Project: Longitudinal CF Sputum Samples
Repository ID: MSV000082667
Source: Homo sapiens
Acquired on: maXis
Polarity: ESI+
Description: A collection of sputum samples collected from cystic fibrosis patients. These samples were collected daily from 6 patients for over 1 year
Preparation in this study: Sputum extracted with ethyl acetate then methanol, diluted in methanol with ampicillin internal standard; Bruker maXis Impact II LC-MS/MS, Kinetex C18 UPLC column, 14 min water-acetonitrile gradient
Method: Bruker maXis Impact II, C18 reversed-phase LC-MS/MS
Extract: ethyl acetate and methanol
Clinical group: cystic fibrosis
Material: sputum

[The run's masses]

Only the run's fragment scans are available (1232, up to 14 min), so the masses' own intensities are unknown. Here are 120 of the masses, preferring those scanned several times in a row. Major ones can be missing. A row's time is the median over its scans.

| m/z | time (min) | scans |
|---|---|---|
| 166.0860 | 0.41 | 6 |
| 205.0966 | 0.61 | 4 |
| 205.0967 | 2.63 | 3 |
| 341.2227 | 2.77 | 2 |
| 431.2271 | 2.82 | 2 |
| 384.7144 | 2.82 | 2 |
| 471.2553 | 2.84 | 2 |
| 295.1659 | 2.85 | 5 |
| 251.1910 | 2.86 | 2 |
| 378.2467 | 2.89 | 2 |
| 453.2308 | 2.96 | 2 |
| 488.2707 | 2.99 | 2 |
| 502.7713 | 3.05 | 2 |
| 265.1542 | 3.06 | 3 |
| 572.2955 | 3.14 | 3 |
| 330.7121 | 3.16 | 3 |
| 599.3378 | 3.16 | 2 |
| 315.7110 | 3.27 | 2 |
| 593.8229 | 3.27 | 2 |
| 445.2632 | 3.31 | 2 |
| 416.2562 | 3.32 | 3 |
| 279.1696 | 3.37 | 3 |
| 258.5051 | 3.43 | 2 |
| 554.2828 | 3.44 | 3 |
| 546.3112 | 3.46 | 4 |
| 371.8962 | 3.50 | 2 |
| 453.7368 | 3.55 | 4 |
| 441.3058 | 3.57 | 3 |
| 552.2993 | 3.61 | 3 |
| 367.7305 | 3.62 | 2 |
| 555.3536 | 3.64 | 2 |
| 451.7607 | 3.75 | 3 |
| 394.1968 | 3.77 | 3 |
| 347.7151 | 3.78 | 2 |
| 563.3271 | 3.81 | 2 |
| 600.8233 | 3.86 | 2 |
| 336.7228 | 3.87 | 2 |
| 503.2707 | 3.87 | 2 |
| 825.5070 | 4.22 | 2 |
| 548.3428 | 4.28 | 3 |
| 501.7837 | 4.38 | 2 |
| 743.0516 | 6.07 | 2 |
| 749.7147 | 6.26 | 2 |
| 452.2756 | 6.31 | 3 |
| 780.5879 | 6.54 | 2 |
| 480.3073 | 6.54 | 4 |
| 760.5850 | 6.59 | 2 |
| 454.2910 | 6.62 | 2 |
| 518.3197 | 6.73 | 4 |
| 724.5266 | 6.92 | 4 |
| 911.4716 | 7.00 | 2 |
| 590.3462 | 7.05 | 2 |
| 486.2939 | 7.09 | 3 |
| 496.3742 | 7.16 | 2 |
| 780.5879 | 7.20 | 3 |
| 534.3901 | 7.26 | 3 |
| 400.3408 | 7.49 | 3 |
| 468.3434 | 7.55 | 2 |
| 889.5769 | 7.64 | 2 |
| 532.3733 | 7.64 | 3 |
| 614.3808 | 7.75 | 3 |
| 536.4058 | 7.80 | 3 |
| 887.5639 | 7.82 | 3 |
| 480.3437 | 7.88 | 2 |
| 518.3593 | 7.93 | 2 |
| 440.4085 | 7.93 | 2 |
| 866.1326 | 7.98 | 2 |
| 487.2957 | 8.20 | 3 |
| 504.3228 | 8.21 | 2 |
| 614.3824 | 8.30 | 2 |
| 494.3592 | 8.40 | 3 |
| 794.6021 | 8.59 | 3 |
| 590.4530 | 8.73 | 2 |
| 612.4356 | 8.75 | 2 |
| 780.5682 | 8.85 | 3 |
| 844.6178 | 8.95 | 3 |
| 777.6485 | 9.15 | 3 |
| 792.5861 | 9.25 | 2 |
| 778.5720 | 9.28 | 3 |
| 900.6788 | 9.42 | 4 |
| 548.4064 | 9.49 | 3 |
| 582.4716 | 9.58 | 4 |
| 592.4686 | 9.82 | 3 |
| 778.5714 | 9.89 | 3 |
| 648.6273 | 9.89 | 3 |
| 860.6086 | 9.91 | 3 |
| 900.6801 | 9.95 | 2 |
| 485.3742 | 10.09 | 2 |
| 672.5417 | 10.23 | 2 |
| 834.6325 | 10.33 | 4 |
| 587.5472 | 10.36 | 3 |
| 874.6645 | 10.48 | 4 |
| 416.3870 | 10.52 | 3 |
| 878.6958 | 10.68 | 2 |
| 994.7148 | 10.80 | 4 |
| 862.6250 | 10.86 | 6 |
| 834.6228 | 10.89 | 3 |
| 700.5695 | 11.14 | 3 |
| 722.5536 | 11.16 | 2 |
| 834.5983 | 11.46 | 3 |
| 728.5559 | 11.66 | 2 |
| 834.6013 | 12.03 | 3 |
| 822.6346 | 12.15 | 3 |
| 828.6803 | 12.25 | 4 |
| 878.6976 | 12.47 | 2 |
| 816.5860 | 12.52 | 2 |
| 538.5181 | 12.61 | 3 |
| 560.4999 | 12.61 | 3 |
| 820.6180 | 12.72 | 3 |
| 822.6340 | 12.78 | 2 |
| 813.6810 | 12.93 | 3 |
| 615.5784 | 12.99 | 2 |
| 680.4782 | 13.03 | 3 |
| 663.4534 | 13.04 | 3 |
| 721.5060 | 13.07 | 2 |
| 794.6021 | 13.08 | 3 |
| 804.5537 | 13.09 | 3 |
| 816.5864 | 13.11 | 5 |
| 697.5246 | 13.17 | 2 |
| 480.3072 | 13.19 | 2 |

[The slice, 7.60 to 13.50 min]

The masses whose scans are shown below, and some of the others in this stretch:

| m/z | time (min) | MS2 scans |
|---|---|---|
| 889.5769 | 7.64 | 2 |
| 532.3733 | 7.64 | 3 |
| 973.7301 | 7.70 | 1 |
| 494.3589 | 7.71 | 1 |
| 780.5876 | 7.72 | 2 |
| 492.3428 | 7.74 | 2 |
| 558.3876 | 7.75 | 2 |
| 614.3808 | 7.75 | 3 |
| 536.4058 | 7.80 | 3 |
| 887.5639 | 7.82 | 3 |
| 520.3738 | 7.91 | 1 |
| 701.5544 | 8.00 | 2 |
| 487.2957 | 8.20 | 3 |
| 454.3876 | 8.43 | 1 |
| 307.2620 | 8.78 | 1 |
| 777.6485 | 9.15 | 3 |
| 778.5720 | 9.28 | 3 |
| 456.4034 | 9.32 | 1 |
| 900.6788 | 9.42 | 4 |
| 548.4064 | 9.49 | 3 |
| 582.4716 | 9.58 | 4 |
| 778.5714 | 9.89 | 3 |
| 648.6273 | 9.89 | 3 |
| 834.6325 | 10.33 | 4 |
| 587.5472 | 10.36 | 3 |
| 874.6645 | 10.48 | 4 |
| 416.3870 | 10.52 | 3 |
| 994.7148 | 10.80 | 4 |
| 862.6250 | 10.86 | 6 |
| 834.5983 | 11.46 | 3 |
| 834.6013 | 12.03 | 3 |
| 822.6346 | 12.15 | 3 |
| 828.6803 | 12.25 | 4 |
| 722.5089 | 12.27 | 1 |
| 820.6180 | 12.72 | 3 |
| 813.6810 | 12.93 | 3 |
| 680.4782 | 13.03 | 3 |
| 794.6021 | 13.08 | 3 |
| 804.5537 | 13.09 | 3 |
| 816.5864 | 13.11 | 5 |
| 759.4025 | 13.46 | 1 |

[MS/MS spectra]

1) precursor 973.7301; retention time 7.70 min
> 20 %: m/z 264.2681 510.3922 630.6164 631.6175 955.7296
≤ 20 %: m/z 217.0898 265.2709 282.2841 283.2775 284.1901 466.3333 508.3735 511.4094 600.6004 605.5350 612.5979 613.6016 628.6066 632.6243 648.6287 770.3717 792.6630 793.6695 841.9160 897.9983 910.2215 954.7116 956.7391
Likely the lipid Hex2Cer 41:3;O2 (C53H97NO13, [M+NH4]+).
Assigned peaks: 264.2681 C18H34N+; 508.3735 C30H52O6+•; 510.3922 C33H52NO3+; 511.4094 C29H55N2O5+; 605.5350 C35H73O7+; 613.6016 C41H77N2O+; 630.6164 C42H80NO2+; 648.6287 C42H82NO3+; 793.6695 C52H89O5+; 954.7116 C53H98N2O12+•

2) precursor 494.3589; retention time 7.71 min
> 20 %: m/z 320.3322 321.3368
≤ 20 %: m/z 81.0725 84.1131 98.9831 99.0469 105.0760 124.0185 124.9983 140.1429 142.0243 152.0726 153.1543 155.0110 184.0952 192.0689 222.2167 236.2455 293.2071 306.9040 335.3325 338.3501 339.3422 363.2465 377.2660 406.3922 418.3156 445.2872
Best ion formula, uncertain: C25H53NO6P+.

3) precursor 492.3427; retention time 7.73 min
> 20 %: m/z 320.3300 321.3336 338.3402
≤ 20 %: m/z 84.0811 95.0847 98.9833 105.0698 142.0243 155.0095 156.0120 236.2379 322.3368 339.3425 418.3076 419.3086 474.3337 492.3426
Likely the lipid LPE O-20:2 (C25H50NO6P, [M+H]+).
Assigned peaks: 155.0095 C3H8O5P+; 320.3300 C22H42N+; 338.3402 C22H44NO+; 492.3426 C25H51NO6P+ (precursor)

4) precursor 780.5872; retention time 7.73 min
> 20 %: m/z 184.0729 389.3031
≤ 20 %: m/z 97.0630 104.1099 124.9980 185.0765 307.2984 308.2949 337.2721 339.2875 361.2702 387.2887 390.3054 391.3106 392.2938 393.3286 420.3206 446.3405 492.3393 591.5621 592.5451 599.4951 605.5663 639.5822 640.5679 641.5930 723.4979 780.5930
Best ion formula, uncertain: C45H83NO7P+.
Assigned peaks: 307.2984 C21H39O+; 337.2721 C21H37O3+; 339.2875 C21H39O3+; 387.2887 C25H39O3+; 389.3031 C25H41O3+; 392.2938 C27H38NO+; 420.3206 C22H47NO4P+; 446.3405 C24H49NO4P+; 639.5822 C40H80O3P+; 780.5930 C45H83NO7P+ (precursor)

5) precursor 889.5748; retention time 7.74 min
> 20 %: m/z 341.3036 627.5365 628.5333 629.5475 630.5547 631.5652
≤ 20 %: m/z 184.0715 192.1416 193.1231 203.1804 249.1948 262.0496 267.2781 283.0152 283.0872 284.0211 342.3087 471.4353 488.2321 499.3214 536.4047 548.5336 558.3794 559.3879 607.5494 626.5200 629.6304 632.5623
Best ion formula, uncertain: C47H86O13P+.
Assigned peaks: 283.0152 C15H8O4P+; 341.3036 C21H41O3+; 629.5475 C41H73O4+; 630.5547 C41H74O4+•; 631.5652 C41H75O4+

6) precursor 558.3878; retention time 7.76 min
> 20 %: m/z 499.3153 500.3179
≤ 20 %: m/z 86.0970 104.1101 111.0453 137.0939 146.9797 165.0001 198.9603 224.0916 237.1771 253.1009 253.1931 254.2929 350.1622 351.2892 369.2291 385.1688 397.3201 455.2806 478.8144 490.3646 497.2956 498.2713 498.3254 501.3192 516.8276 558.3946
Likely formula C28H58NO6P ([M+Na]+, ion C28H58NNaO6P+). Likely class: Glycerophospholipids.
Assigned peaks: 86.0970 C5H12N+; 490.3646 C26H53NO5P+; 499.3153 C25H49NaO6P+; 558.3946 C28H58NNaO6P+ (precursor)

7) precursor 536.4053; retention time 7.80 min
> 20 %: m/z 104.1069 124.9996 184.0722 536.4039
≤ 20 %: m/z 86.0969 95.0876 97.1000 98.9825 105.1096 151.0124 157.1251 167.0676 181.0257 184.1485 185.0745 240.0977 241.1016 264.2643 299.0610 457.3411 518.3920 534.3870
Comes out with scan 6, and the two masses fit one molecule, C28H58NO6P, as [M+Na]+ there and [M+H]+ here. A weak lead: LPC O-20:1, C28H58NO6P, [M+H]+.
Assigned peaks: 86.0969 C5H12N+; 104.1069 C5H14NO+; 124.9996 C2H6O4P+; 181.0257 C5H10O5P+; 240.0977 C8H19NO5P+; 536.4039 C28H59NO6P+ (precursor)

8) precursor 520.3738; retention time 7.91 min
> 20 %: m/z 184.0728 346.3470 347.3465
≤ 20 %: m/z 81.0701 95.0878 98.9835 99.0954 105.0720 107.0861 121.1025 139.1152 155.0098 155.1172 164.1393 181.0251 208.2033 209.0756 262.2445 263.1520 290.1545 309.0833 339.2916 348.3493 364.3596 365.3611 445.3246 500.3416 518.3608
Best ion formula, uncertain: C27H55NO6P+.
Assigned peaks: 81.0701 C6H9+; 98.9835 H4O4P+; 107.0861 C8H11+; 155.0098 C3H8O5P+; 181.0251 C5H10O5P+; 346.3470 C24H44N+

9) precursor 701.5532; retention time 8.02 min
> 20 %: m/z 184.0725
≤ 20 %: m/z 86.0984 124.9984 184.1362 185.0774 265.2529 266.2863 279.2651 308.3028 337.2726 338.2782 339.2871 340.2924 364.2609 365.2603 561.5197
Likely formula C39H77N2O6P ([M+H]+, ion C39H78N2O6P+). Likely class: Sphingolipids.
Assigned peaks: 337.2726 C21H37O3+; 339.2871 C21H39O3+

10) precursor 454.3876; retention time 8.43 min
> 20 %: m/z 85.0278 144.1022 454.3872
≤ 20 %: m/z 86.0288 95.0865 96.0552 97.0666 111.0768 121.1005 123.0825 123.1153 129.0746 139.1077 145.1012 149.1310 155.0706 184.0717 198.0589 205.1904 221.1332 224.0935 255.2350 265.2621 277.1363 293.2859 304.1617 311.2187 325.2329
Composition C27H52NO4+; not identified further. Likely class: Fatty Acyls.
Assigned peaks: 85.0278 C4H5O2+; 121.1005 C9H13+; 144.1022 C7H14NO2+; 145.1012 C11H13+; 155.0706 C8H11O3+; 454.3872 C27H52NO4+ (precursor)

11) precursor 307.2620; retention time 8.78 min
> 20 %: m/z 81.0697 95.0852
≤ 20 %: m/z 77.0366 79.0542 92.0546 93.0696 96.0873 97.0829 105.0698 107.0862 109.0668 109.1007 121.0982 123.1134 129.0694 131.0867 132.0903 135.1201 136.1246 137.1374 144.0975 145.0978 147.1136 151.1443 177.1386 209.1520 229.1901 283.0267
Composition C20H35O2+; not identified further.
Ranked candidates for C20H34O2 [M+H]+: 6% mestanolone m, CC12CCC(O)CC1CCC1C2CCC2(C)C1CCC2(C)O; 94% none of these
Assigned peaks: 79.0542 C6H7+; 81.0697 C6H9+; 93.0696 C7H9+; 95.0852 C7H11+; 105.0698 C8H9+; 107.0862 C8H11+; 109.1007 C8H13+; 129.0694 C10H9+; 209.1520 C13H21O2+

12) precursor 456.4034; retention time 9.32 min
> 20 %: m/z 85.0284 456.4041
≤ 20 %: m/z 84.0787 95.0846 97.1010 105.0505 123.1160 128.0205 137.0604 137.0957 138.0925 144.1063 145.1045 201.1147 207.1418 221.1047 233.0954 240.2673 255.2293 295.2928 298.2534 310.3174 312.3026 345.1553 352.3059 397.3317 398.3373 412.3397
Composition C27H54NO4+; not identified further.
Assigned peaks: 85.0284 C4H5O2+; 95.0846 C7H11+; 97.1010 C7H13+; 123.1160 C9H15+; 137.0957 C9H13O+; 240.2673 C16H34N+; 397.3317 C24H45O4+; 412.3397 C24H46NO4+; 456.4041 C27H54NO4+ (precursor)

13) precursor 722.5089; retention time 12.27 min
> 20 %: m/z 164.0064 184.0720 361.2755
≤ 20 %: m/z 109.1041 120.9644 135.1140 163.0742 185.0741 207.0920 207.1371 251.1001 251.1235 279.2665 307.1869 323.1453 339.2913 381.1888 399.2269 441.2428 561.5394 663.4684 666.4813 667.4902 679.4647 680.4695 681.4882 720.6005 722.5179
Best ion formula, uncertain: C41H73NO7P+. Likely class: Glycerophospholipids.
Assigned peaks: 163.0742 C10H11O2+; 207.1371 C13H19O2+; 279.2665 C19H35O+; 361.2755 C26H35N+•; 399.2269 C21H36O5P+; 666.4813 C38H69NO6P+; 667.4902 C38H70NO6P+•; 679.4647 C39H68O7P+; 722.5179 C41H73NO7P+ (precursor)

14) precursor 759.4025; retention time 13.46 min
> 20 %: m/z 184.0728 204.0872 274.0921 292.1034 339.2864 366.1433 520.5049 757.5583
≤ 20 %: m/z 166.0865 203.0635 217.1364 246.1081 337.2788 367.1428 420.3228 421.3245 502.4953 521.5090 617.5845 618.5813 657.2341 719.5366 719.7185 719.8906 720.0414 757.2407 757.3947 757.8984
By mass alone: 166.0865 C9H12NO2+.

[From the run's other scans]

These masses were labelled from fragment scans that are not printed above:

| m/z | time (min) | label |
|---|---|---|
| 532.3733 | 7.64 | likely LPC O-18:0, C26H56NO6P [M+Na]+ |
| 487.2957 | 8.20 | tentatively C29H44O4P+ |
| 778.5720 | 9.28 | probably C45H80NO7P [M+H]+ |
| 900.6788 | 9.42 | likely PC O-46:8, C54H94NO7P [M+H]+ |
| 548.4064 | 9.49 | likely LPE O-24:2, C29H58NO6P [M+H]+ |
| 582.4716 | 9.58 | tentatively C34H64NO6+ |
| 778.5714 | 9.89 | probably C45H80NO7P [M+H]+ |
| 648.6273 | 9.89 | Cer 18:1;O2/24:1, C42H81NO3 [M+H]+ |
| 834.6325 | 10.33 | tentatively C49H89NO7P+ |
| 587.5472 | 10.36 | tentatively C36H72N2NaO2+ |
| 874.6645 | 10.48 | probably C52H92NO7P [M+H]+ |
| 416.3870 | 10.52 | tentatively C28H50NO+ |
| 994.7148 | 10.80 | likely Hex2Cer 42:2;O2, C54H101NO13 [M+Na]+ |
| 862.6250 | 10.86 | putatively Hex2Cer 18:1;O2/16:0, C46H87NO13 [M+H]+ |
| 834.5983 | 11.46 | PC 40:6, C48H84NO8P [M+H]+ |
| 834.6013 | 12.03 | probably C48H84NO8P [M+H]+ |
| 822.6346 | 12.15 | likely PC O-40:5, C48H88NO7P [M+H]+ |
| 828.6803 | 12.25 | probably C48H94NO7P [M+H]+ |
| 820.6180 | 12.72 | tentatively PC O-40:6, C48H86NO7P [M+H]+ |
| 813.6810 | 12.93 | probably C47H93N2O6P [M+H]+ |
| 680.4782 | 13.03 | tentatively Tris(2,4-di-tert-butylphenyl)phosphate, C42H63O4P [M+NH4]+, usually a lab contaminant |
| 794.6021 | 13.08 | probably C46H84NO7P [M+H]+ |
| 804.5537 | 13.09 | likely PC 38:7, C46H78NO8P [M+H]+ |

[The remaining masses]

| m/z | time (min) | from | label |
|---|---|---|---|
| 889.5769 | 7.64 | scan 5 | tentatively C47H86O13P+ |
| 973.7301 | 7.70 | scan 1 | likely Hex2Cer 41:3;O2, C53H97NO13 [M+NH4]+ |
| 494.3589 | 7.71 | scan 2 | tentatively C25H53NO6P+ |
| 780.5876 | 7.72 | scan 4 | tentatively C45H83NO7P+ |
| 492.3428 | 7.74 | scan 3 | likely LPE O-20:2, C25H50NO6P [M+H]+ |
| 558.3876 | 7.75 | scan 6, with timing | probably [M+Na]+ of the molecule that gives 536.4058 (tentatively LPC O-20:1) |
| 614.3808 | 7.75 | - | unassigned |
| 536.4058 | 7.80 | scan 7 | tentatively LPC O-20:1, C28H58NO6P [M+H]+ |
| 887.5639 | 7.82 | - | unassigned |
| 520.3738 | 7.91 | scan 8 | tentatively C27H55NO6P+ |
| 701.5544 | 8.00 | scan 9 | probably C39H77N2O6P [M+H]+ |
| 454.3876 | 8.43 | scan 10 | C27H52NO4+ |
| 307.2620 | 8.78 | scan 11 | C20H35O2+ |
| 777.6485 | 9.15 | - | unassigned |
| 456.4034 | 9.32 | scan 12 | C27H54NO4+ |
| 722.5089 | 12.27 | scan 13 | tentatively C41H73NO7P+ |
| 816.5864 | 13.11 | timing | probably [M+Na]+ of the molecule that gives 794.6021 (C46H84NO7P) |
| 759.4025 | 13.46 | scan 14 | unassigned |

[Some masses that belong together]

- At 7.80 min, 2 masses probably come from one molecule, tentatively LPC O-20:1 (C28H58NO6P): 536.4058 [M+H]+ and 558.3876 [M+Na]+.
- At 13.08 min, 2 masses probably come from one molecule, C46H84NO7P: 794.6021 [M+H]+ and 816.5864 [M+Na]+.